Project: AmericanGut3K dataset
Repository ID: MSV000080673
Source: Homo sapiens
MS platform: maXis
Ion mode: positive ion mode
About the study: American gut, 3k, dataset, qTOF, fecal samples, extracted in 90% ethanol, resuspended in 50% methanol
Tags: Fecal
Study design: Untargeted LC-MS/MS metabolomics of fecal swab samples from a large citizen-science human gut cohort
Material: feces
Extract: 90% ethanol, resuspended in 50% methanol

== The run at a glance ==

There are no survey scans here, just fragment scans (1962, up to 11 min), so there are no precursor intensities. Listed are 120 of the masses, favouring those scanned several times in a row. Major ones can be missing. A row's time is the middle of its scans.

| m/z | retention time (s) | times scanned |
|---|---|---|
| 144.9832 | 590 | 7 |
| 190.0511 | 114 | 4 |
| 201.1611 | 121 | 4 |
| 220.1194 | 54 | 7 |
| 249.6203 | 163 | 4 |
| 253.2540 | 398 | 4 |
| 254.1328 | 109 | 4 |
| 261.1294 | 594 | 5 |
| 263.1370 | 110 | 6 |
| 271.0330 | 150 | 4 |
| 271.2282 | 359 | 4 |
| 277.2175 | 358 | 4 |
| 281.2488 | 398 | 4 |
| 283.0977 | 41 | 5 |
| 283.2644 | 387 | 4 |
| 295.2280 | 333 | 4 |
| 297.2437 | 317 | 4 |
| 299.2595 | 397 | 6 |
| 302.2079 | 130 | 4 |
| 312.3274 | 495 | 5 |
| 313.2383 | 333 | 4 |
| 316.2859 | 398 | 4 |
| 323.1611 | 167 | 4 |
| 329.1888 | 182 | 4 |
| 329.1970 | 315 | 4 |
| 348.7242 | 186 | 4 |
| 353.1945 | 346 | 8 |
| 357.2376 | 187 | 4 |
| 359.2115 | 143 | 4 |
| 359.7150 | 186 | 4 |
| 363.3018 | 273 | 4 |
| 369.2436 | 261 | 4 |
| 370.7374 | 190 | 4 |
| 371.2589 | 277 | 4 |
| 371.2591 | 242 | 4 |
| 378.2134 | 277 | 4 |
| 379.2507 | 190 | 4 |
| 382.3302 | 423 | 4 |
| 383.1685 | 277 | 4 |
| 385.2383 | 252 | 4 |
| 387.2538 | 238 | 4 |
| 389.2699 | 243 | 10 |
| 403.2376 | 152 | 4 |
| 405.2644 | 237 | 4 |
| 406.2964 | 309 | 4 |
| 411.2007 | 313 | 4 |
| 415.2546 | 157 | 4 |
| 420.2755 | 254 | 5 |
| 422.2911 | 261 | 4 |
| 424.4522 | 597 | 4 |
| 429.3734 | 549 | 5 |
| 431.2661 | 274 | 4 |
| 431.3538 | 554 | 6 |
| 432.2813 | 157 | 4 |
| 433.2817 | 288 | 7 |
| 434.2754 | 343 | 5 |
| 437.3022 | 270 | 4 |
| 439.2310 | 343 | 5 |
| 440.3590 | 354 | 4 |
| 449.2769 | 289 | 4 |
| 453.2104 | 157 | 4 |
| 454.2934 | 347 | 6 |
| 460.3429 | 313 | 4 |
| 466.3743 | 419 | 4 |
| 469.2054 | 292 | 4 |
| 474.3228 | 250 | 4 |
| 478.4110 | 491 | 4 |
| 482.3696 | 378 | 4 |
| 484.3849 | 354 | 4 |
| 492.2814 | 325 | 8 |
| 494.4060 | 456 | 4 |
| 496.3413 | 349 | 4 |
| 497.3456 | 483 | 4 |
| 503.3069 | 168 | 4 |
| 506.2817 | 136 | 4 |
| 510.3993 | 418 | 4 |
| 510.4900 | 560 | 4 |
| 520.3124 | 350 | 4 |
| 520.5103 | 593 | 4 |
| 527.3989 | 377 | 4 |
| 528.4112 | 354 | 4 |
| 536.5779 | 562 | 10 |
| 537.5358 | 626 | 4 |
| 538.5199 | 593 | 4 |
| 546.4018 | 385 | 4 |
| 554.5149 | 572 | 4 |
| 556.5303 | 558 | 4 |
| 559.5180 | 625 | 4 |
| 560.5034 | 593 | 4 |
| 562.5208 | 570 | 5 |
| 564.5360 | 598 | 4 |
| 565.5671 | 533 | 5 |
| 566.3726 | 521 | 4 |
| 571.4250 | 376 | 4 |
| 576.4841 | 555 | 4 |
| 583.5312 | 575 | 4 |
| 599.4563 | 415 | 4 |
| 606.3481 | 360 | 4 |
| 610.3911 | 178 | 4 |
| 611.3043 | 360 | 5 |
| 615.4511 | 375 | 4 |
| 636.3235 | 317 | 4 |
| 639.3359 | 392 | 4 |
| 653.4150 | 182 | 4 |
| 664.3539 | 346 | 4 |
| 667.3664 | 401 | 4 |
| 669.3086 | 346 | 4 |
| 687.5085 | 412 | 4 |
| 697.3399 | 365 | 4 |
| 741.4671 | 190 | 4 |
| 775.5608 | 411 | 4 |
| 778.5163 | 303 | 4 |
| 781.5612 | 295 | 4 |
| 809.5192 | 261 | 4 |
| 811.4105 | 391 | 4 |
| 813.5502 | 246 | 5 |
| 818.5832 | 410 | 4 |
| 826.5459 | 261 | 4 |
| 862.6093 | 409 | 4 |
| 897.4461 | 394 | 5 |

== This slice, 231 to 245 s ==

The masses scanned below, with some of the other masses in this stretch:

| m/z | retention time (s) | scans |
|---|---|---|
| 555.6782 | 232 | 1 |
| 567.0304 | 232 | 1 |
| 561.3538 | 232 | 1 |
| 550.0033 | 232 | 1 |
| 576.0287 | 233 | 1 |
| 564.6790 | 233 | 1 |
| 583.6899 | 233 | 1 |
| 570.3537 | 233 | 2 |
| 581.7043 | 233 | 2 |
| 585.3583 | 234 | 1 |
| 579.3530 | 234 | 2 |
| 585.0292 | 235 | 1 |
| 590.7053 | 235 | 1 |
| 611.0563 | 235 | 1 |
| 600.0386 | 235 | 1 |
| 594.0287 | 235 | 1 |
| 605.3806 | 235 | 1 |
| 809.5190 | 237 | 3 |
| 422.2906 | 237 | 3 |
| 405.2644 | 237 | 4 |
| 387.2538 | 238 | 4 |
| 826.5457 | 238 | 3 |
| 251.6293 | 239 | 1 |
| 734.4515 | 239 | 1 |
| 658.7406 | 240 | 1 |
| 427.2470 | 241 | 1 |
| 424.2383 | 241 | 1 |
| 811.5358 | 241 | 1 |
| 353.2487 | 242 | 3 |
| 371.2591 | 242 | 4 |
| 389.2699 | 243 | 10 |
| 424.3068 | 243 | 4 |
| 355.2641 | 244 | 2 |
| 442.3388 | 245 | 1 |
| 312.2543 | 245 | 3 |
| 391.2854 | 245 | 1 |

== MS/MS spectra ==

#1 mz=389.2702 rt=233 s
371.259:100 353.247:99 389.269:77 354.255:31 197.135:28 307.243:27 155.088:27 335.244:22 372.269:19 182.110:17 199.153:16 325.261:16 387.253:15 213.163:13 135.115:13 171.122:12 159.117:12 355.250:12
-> Ion formula C24H37O4+; adduct and structure open. Likely class: Steroids and steroid derivatives. May be an in-source fragment.
Peak formulas, by exact mass:
  155.088 C12H11+
  159.117 C12H15+
  197.135 C15H17+
  307.243 C23H31+
  353.247 C24H33O2+ loss of 2 H2O
  371.259 C24H35O3+ loss of H2O
  389.269 precursor

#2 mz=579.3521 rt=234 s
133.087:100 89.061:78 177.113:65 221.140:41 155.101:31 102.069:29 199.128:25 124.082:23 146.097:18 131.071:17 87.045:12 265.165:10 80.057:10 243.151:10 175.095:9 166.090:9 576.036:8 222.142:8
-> Tentative composition C32H51O9+. A better scan would help confirm this.
Peak formulas, by exact mass:
  87.045 C4H7O2+
  131.071 C6H11O3+
  265.165 C12H25O6+

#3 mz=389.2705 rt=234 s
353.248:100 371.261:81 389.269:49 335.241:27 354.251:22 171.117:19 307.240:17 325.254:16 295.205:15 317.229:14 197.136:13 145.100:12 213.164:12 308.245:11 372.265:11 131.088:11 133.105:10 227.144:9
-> Ion formula C24H37O4+; adduct and structure open. Likely class: Steroids and steroid derivatives. May be an in-source fragment.
Peak formulas, by exact mass:
  171.117 C13H15+
  197.136 C15H17+
  213.164 C16H21+
  227.144 C16H19O+
  295.205 C21H27O+
  317.229 C24H29+
  325.254 C23H33O+ loss of CH2O2 + H2O
  335.241 C24H31O+ loss of 3 H2O
  353.248 C24H33O2+ loss of 2 H2O
  371.261 C24H35O3+ loss of H2O
  389.269 precursor

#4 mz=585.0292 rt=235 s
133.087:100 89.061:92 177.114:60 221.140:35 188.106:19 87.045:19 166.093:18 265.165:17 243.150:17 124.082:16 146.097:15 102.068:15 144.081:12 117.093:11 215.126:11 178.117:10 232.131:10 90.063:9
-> Small ions: 117.093 C6H13O2+, 89.061 C4H9O2+, 87.045 C4H7O2+. Possible markers: 89.061 (polyethylene glycol unit).

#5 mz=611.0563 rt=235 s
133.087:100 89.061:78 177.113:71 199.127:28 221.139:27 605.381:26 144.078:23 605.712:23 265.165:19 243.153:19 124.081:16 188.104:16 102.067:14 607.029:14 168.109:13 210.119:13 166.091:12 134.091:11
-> Tentative composition C25H23BrF3N4O4S+. A better scan would help confirm this.
Possible structures for C25H22BrF3N4O4S [M+H]+ (probability):
  Saprisartan, CCc1nc(C2CC2)c(C(N)=O)n1Cc1ccc2oc(-c3ccccc3NS(=O)(=O)C(F)(F)F)c(Br)c2c1, p=0.18
  none of these, p=0.82
Peak formulas, by exact mass:
  102.067 C3H8N3O+
  144.078 C5H10N3O2+
  166.091 C6H16NO2S+
  188.104 C7H14N3O3+

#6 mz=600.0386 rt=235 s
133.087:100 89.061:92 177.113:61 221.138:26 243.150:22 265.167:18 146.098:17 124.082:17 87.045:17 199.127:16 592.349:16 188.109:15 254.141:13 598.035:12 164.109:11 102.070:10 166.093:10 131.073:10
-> Small ions: 146.098 C10H12N+, 89.061 C4H9O2+, 87.045 C4H7O2+. Possible markers: 89.061 (polyethylene glycol unit).

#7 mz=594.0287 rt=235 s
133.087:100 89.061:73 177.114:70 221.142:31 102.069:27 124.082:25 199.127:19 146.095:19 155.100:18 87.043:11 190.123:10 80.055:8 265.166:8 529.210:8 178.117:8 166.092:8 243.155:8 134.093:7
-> Tentative composition C25H20BrF3N3O4S+. This ion alone may not settle the call.

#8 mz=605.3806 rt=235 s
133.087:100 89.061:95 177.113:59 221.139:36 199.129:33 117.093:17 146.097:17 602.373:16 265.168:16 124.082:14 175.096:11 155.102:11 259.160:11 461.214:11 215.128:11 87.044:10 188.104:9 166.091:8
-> Tentative composition C38H53O6+. A better scan would help confirm this.
Peak formulas, by exact mass:
  87.044 C4H7O2+
  117.093 C6H13O2+
  175.096 C8H15O4+
  215.128 C11H19O4+
  265.168 C12H25O6+

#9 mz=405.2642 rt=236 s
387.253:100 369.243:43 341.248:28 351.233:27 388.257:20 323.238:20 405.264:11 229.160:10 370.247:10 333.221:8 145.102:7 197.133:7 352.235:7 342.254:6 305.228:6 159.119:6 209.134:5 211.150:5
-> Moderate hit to 3a-7,12-diketo-cholanic-acid, CC(CCC(=O)O)C1CCC2C3C(=O)CC4CC(O)CCC4(C)C3CC(=O)C12C; C24H36O5 as [M+H]+. The formula is firmer than the structure. Alternative with the same formula: CC(CCC(=O)O)C1CCC2C3C(=O)C(=O)C4CC(O)CCC4(C)C3CCC12C. Belongs to Lipids and lipid-like molecules / Steroids and steroid derivatives.
Peak formulas, by exact mass:
  197.133 C15H17+
  211.150 C16H19+
  305.228 C23H29+
  323.238 C23H31O+
  333.221 C24H29O+
  341.248 C23H33O2+ loss of CH2O2 + H2O
  351.233 C24H31O2+ loss of 3 H2O
  369.243 C24H33O3+ loss of 2 H2O
  387.253 C24H35O4+ loss of H2O
  405.264 precursor

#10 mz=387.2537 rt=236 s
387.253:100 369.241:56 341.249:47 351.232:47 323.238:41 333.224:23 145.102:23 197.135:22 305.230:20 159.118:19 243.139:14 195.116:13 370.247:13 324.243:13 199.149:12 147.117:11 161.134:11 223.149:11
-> Elutes with scan 9, and the two masses fit one molecule, C24H36O5, as [M+H]+ there and [M+H-H2O]+ here. The ion is then C24H35O4+.
Possible structures (probability):
  3a-7,12-diketo-cholanic-acid, CC(CCC(=O)O)C1CCC2C3C(=O)CC4CC(O)CCC4(C)C3CC(=O)C12C as [M+H-H2O]+, p=0.10
  3,12-Dioxo-5beta-chol-7-en-24-oic Acid, CC(CCC(=O)O)C1CCC2C3=CCC4CC(=O)CCC4(C)C3CC(=O)C21C as [M+H]+, p=0.09
  none of these, p=0.81
Peak formulas, by exact mass:
  145.102 C11H13+
  147.117 C11H15+
  159.118 C12H15+
  161.134 C12H17+
  197.135 C15H17+
  199.149 C15H19+
  223.149 C17H19+
  243.139 C16H19O2+
  305.230 C23H29+
  323.238 C23H31O+ loss of CH2O2 + H2O
  333.224 C24H29O+ loss of 3 H2O
  341.249 C23H33O2+ loss of CH2O2
  351.232 C24H31O2+ loss of 2 H2O
  387.253 precursor

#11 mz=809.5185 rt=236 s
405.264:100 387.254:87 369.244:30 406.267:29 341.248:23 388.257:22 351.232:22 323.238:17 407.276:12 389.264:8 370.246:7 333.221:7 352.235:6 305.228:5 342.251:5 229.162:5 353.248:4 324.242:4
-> Comes out with scan 9, and together they fit one molecule, C24H36O5, as [M+H]+ there and [2M+H]+ here. That would make the ion C48H73O10+.
Peak formulas, by exact mass:
  229.162 C16H21O+
  305.228 C23H29+
  323.238 C23H31O+
  333.221 C24H29O+
  341.248 C23H33O2+
  351.232 C24H31O2+
  353.248 C24H33O2+
  369.244 C24H33O3+
  387.254 C24H35O4+
  407.276 C31H35+

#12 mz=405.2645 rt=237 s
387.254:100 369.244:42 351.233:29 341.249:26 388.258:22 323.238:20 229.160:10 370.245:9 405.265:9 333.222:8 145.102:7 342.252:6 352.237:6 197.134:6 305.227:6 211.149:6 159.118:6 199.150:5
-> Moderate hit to 3a-7,12-diketo-cholanic-acid, C12C(=O)CC3CC(O)CCC3(C)C1CC(=O)C1(C)C(C(C)CCC(=O)O)CCC21; C24H36O5 as [M+H]+. The formula is firmer than the structure. The spectrum does not separate it from CC(CCC(=O)O)C1CCC2C3C(=O)C(=O)C4CC(O)CCC4(C)C3CCC12C.
Peak formulas, by exact mass:
  197.134 C15H17+
  199.150 C15H19+
  211.149 C16H19+
  305.227 C23H29+
  323.238 C23H31O+
  333.222 C24H29O+
  341.249 C23H33O2+ loss of CH2O2 + H2O
  351.233 C24H31O2+ loss of 3 H2O
  369.244 C24H33O3+ loss of 2 H2O
  387.254 C24H35O4+ loss of H2O
  405.265 precursor

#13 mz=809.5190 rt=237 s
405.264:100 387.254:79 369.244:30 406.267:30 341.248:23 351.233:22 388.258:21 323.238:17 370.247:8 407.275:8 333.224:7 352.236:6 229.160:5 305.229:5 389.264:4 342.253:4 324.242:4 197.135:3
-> Comes out with scan 9, and the two masses fit one molecule, C24H36O5, as [M+H]+ there and [2M+H]+ here. The ion is then C48H73O10+.
Peak formulas, by exact mass:
  229.160 C16H21O+
  305.229 C23H29+
  323.238 C23H31O+
  333.224 C24H29O+
  341.248 C23H33O2+
  351.233 C24H31O2+
  369.244 C24H33O3+
  387.254 C24H35O4+
  407.275 C31H35+

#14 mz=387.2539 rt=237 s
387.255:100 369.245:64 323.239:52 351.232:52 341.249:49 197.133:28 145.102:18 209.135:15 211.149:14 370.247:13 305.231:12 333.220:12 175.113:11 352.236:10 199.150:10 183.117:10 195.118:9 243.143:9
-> Elutes with scan 9, and together they fit one molecule, C24H36O5, as [M+H]+ there and [M+H-H2O]+ here. So this ion is probably C24H35O4+.
Peak formulas, by exact mass:
  145.102 C11H13+
  175.113 C12H15O+
  183.117 C14H15+
  195.118 C15H15+
  197.133 C15H17+
  199.150 C15H19+
  209.135 C16H17+
  211.149 C16H19+
  305.231 C23H29+
  323.239 C23H31O+ loss of CH2O2 + H2O
  333.220 C24H29O+ loss of 3 H2O
  341.249 C23H33O2+ loss of CH2O2
  351.232 C24H31O2+ loss of 2 H2O
  369.245 C24H33O3+ loss of H2O
  387.255 precursor

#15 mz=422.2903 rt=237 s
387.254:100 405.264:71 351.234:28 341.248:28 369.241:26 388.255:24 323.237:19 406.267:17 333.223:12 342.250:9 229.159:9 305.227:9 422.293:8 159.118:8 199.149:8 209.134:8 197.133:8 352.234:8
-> Elutes with scan 9, and together they fit one molecule, C24H36O5, as [M+H]+ there and [M+NH4]+ here. Tentatively 3a-7,12-diketo-cholanic-acid, CC(CCC(=O)O)C1CCC2C3C(=O)CC4CC(O)CCC4(C)C3CC(=O)C12C or a related isomer (C24H36O5, [M+NH4]+). Likely class: Steroids and steroid derivatives.
Possible structures for C24H36O5 [M+NH4]+ (probability):
  3a-7,12-diketo-cholanic-acid, CC(CCC(=O)O)C1CCC2C3C(=O)CC4CC(O)CCC4(C)C3CC(=O)C12C, p=0.14
  3alpha-Hydroxy-1,7-dioxo-5beta-cholan-24-oic Acid, CC(CCC(=O)O)C1CCC2C3C(=O)CC4CC(O)CC(=O)C4(C)C3CCC12C, p=0.04
  3alpha,11-Dihydroxy-12-oxo-5beta-chol-9(11)-en-24-oic Acid, CC(CCC(=O)O)C1CCC2C3CCC4CC(O)CCC4(C)C3=C(O)C(=O)C12C, p=0.04
  none of these, p=0.78
Peak formulas, by exact mass:
  159.118 C12H15+
  197.133 C15H17+
  199.149 C15H19+
  209.134 C16H17+
  229.159 C16H21O+
  305.227 C23H29+
  323.237 C23H31O+
  333.223 C24H29O+
  341.248 C23H33O2+
  351.234 C24H31O2+
  387.254 C24H35O4+ loss of H2O + NH3
  405.264 C24H37O5+ loss of NH3
  422.293 precursor

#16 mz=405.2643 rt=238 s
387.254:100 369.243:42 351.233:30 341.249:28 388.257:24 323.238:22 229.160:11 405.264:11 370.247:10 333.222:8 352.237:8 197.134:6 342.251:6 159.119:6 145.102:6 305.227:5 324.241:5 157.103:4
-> Tentative: 3a-7,12-diketo-cholanic-acid (C24H36O5, [M+H]+), CC(CCC(=O)O)C1CCC2C3C(=O)CC4CC(O)CCC4(C)C3CC(=O)C12C, or a close isomer.
Peak formulas, by exact mass:
  197.134 C15H17+
  305.227 C23H29+
  323.238 C23H31O+
  333.222 C24H29O+
  341.249 C23H33O2+ loss of CH2O2 + H2O
  351.233 C24H31O2+ loss of 3 H2O
  369.243 C24H33O3+ loss of 2 H2O
  387.254 C24H35O4+ loss of H2O
  405.264 precursor

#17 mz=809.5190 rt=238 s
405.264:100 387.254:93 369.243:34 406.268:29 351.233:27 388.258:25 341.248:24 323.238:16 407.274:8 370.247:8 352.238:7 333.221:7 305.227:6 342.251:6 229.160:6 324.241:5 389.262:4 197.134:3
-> Comes out with scan 9, and the two masses fit one molecule, C24H36O5, as [M+H]+ there and [2M+H]+ here. So this ion is probably C48H73O10+.
Peak formulas, by exact mass:
  229.160 C16H21O+
  305.227 C23H29+
  323.238 C23H31O+
  333.221 C24H29O+
  341.248 C23H33O2+
  351.233 C24H31O2+
  369.243 C24H33O3+
  387.254 C24H35O4+

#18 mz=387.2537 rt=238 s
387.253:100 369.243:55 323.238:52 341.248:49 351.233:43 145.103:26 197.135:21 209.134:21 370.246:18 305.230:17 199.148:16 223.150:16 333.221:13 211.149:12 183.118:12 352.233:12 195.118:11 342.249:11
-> Comes out with scan 9, and the two masses fit one molecule, C24H36O5, as [M+H]+ there and [M+H-H2O]+ here. So this ion is probably C24H35O4+.
Peak formulas, by exact mass:
  145.103 C11H13+
  183.118 C14H15+
  195.118 C15H15+
  197.135 C15H17+
  199.148 C15H19+
  209.134 C16H17+
  211.149 C16H19+
  223.150 C17H19+
  305.230 C23H29+
  323.238 C23H31O+ loss of CH2O2 + H2O
  333.221 C24H29O+ loss of 3 H2O
  341.248 C23H33O2+ loss of CH2O2
  351.233 C24H31O2+ loss of 2 H2O
  369.243 C24H33O3+ loss of H2O
  387.253 precursor

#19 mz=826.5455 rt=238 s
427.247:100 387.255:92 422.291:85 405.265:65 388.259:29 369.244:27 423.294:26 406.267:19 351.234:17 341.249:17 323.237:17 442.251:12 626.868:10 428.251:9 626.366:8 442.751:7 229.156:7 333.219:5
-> Appears at about the same time as scan 9, and the two masses fit one molecule, C24H36O5, as [M+H]+ there and [2M+NH4]+ here. The ion is then C48H76NO10+.
Peak formulas, by exact mass:
  323.237 C23H31O+
  341.249 C23H33O2+
  351.234 C24H31O2+
  369.244 C24H33O3+
  387.255 C24H35O4+
  405.265 C24H37O5+

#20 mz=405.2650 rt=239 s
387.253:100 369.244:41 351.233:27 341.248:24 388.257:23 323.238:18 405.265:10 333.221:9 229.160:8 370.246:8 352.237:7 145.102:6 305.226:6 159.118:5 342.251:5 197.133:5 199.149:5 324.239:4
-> Formula C24H36O5, ion [M+H]+. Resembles 3a-7,12-diketo-cholanic-acid (C1C(O)CCC2(C)C1CC(=O)C1C2CC(=O)C2(C)C(C(C)CCC(=O)O)CCC12) but not peak for peak; possibly an isomer. Could also be CC(CCC(=O)O)C1CCC2C3C(=O)C(=O)C4CC(O)CCC4(C)C3CCC12C.
Peak formulas, by exact mass:
  197.133 C15H17+
  199.149 C15H19+
  305.226 C23H29+
  323.238 C23H31O+
  333.221 C24H29O+
  341.248 C23H33O2+ loss of CH2O2 + H2O
  351.233 C24H31O2+ loss of 3 H2O
  369.244 C24H33O3+ loss of 2 H2O
  387.253 C24H35O4+ loss of H2O
  405.265 precursor

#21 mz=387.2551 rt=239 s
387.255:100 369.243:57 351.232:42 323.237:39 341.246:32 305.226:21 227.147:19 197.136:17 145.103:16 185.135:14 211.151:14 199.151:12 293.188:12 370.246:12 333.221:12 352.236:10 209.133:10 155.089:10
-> Comes out with scan 9, and together they fit one molecule, C24H36O5, as [M+H]+ there and [M+H-H2O]+ here. The ion is then C24H35O4+.
Peak formulas, by exact mass:
  145.103 C11H13+
  185.135 C14H17+
  199.151 C15H19+
  209.133 C16H17+
  211.151 C16H19+
  305.226 C23H29+
  323.237 C23H31O+ loss of CH2O2 + H2O
  333.221 C24H29O+ loss of 3 H2O
  351.232 C24H31O2+ loss of 2 H2O
  369.243 C24H33O3+ loss of H2O
  387.255 precursor

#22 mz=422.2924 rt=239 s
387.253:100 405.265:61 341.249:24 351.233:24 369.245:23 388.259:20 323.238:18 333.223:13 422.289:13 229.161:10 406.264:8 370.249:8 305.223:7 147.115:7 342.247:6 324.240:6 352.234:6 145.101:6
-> Elutes with scan 9, and the two masses fit one molecule, C24H36O5, as [M+H]+ there and [M+NH4]+ here. So this ion is probably C24H40NO5+.
Peak formulas, by exact mass:
  145.101 C11H13+
  229.161 C16H21O+
  323.238 C23H31O+
  333.223 C24H29O+
  341.249 C23H33O2+
  342.247 C22H32NO2+
  351.233 C24H31O2+
  369.245 C24H33O3+ loss of 2 H2O + NH3
  387.253 C24H35O4+ loss of H2O + NH3
  405.265 C24H37O5+ loss of NH3
  406.264 C23H36NO5+ loss of CH4
  422.289 precursor

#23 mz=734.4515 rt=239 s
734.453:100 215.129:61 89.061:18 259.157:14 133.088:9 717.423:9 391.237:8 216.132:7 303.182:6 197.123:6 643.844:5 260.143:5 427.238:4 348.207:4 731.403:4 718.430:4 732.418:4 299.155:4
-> Likely formula C33H64O16 ([M+NH4]+, ion C33H68NO16+). A better scan would help confirm this.
Peak formulas, by exact mass:
  89.061 C4H9O2+
  215.129 C11H19O4+
  259.157 C13H23O5+
  303.182 C15H27O6+
  348.207 C16H30NO7+
  391.237 C19H35O8+
  718.430 C32H64NO16+ loss of CH4
  734.453 precursor

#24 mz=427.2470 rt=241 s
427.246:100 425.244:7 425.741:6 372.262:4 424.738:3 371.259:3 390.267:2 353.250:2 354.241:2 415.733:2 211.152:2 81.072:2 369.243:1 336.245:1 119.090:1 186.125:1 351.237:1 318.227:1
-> Comes out with scan 9, and the two masses fit one molecule, C24H36O5, as [M+H]+ there and [M+Na]+ here. That would make the ion C24H36NaO5+.

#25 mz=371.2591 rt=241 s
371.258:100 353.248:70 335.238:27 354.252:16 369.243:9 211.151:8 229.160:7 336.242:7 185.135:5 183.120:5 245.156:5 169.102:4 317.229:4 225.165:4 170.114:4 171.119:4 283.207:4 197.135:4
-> Ion formula C24H35O3+; adduct and structure open. Likely class: Steroids and steroid derivatives. May be an in-source fragment.
Peak formulas, by exact mass:
  169.102 C13H13+
  171.119 C13H15+
  185.135 C14H17+
  197.135 C15H17+
  211.151 C16H19+
  225.165 C17H21+
  229.160 C16H21O+
  245.156 C16H21O2+
  283.207 C20H27O+ loss of C4H8O2
  317.229 C24H29+ loss of 3 H2O
  335.238 C24H31O+ loss of 2 H2O
  353.248 C24H33O2+ loss of H2O
  371.258 precursor

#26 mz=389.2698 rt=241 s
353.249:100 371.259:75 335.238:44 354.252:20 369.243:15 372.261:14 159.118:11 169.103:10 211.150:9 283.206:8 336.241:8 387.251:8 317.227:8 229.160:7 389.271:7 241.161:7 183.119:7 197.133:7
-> Ion formula C24H37O4+; adduct and structure open. Likely class: Steroids and steroid derivatives. May be an in-source fragment.
Peak formulas, by exact mass:
  159.118 C12H15+
  169.103 C13H13+
  183.119 C14H15+
  197.133 C15H17+
  211.150 C16H19+
  229.160 C16H21O+
  241.161 C17H21O+
  283.206 C20H27O+
  317.227 C24H29+
  335.238 C24H31O+ loss of 3 H2O
  353.249 C24H33O2+ loss of 2 H2O
  371.259 C24H35O3+ loss of H2O
  389.271 precursor

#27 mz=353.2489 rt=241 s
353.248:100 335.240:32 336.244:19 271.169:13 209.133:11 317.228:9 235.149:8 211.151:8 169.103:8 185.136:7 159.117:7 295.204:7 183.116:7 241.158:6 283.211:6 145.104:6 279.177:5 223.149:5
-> Ion formula C24H33O2+; adduct and structure open. May be an in-source fragment.
Peak formulas, by exact mass:
  159.117 C12H15+
  169.103 C13H13+
  209.133 C16H17+
  211.151 C16H19+
  223.149 C17H19+
  235.149 C18H19+
  241.158 C17H21O+
  271.169 C18H23O2+ loss of C6H10
  279.177 C20H23O+ loss of C4H10O
  317.228 C24H29+ loss of 2 H2O
  335.240 C24H31O+ loss of H2O
  353.248 precursor

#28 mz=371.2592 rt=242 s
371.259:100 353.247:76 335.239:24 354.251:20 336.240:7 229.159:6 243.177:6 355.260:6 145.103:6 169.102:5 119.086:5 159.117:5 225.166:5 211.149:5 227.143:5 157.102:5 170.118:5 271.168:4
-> Ion formula C24H35O3+; adduct and structure open. Likely class: Steroids and steroid derivatives. May be an in-source fragment.
Peak formulas, by exact mass:
  119.086 C9H11+
  145.103 C11H13+
  157.102 C12H13+
  159.117 C12H15+
  169.102 C13H13+
  211.149 C16H19+
  225.166 C17H21+
  227.143 C16H19O+
  229.159 C16H21O+
  243.177 C17H23O+
  335.239 C24H31O+ loss of 2 H2O
  353.247 C24H33O2+ loss of H2O
  371.259 precursor

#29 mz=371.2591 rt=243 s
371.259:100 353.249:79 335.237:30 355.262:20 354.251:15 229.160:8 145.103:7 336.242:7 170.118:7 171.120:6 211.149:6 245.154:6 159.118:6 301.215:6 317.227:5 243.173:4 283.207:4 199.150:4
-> Ion formula C24H35O3+; adduct and structure open. May be an in-source fragment.
Peak formulas, by exact mass:
  145.103 C11H13+
  159.118 C12H15+
  199.150 C15H19+
  211.149 C16H19+
  229.160 C16H21O+
  245.154 C16H21O2+
  283.207 C20H27O+ loss of C4H8O2
  301.215 C20H29O2+ loss of C4H6O
  317.227 C24H29+ loss of 3 H2O
  335.237 C24H31O+ loss of 2 H2O
  353.249 C24H33O2+ loss of H2O
  371.259 precursor

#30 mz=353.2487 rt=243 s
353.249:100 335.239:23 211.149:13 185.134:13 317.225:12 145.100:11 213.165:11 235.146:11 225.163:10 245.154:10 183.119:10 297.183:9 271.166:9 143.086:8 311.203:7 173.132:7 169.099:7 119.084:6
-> Ion formula C24H33O2+; adduct and structure open. May be an in-source fragment.
Peak formulas, by exact mass:
  143.086 C11H11+
  173.132 C13H17+
  183.119 C14H15+
  185.134 C14H17+
  211.149 C16H19+
  213.165 C16H21+
  245.154 C16H21O2+
  311.203 C21H27O2+ loss of C3H6
  335.239 C24H31O+ loss of H2O
  353.249 precursor

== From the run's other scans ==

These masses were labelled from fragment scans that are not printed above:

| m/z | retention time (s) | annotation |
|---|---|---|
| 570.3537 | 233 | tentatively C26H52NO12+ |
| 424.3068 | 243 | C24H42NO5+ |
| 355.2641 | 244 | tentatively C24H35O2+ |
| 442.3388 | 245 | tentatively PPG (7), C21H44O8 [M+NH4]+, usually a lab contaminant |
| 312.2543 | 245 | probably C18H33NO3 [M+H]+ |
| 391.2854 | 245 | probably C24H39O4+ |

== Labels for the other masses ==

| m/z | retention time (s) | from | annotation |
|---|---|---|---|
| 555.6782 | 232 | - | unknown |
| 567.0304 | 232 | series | likely an ethoxylated polymer, in a series with steps of C2H4O |
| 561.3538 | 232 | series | likely an ethoxylated polymer, in a series with steps of C2H4O |
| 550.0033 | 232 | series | likely an ethoxylated polymer, in a series with steps of C2H4O |
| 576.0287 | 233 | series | likely an ethoxylated polymer, in a series with steps of C2H4O |
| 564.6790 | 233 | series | likely an ethoxylated polymer, in a series with steps of C2H4O |
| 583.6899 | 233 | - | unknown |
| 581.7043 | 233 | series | likely an ethoxylated polymer, in a series with steps of C2H4O |
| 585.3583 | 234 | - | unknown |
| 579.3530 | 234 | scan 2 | tentatively C32H51O9+, in a PEG-type series, so probably a contaminant |
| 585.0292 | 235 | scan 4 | unknown |
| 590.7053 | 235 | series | likely an ethoxylated polymer, in a series with steps of C2H4O |
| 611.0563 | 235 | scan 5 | tentatively C25H23BrF3N4O4S+ |
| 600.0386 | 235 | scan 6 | unknown |
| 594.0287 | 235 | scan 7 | tentatively C25H20BrF3N3O4S+ |
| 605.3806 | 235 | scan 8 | tentatively C38H53O6+, in a PEG-type series, so probably a contaminant |
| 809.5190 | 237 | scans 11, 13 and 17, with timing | probably [2M+H]+ of the molecule that gives 405.2644 (tentatively 3a-7,12-diketo-cholanic-acid or an isomer) |
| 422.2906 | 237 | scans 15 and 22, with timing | probably [M+NH4]+ of the molecule that gives 405.2644 (tentatively 3a-7,12-diketo-cholanic-acid or an isomer) |
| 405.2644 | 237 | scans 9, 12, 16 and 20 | tentatively 3a-7,12-diketo-cholanic-acid or an isomer, C24H36O5 [M+H]+ |
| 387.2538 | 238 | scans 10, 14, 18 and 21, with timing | probably [M+H-H2O]+ of the molecule that gives 405.2644 (tentatively 3a-7,12-diketo-cholanic-acid or an isomer) |
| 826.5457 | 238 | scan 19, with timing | probably [2M+NH4]+ of the molecule that gives 405.2644 (tentatively 3a-7,12-diketo-cholanic-acid or an isomer) |
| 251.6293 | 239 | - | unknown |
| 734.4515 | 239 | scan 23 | probably C33H64O16 [M+NH4]+ |
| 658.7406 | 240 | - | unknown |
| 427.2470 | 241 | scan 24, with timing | probably [M+Na]+ of the molecule that gives 405.2644 (tentatively 3a-7,12-diketo-cholanic-acid or an isomer) |
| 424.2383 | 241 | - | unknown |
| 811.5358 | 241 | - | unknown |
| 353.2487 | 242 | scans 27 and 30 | C24H33O2+ |
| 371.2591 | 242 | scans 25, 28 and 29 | C24H35O3+ |
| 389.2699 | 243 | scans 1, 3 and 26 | C24H37O4+ |

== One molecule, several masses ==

- At 237 s, 6 masses probably come from one molecule, tentatively 3a-7,12-diketo-cholanic-acid or an isomer (C24H36O5): 405.2644 [M+H]+, 427.2470 [M+Na]+, 422.2906 [M+NH4]+, 387.2538 [M+H-H2O]+, 809.5190 [2M+H]+ and 826.5457 [2M+NH4]+.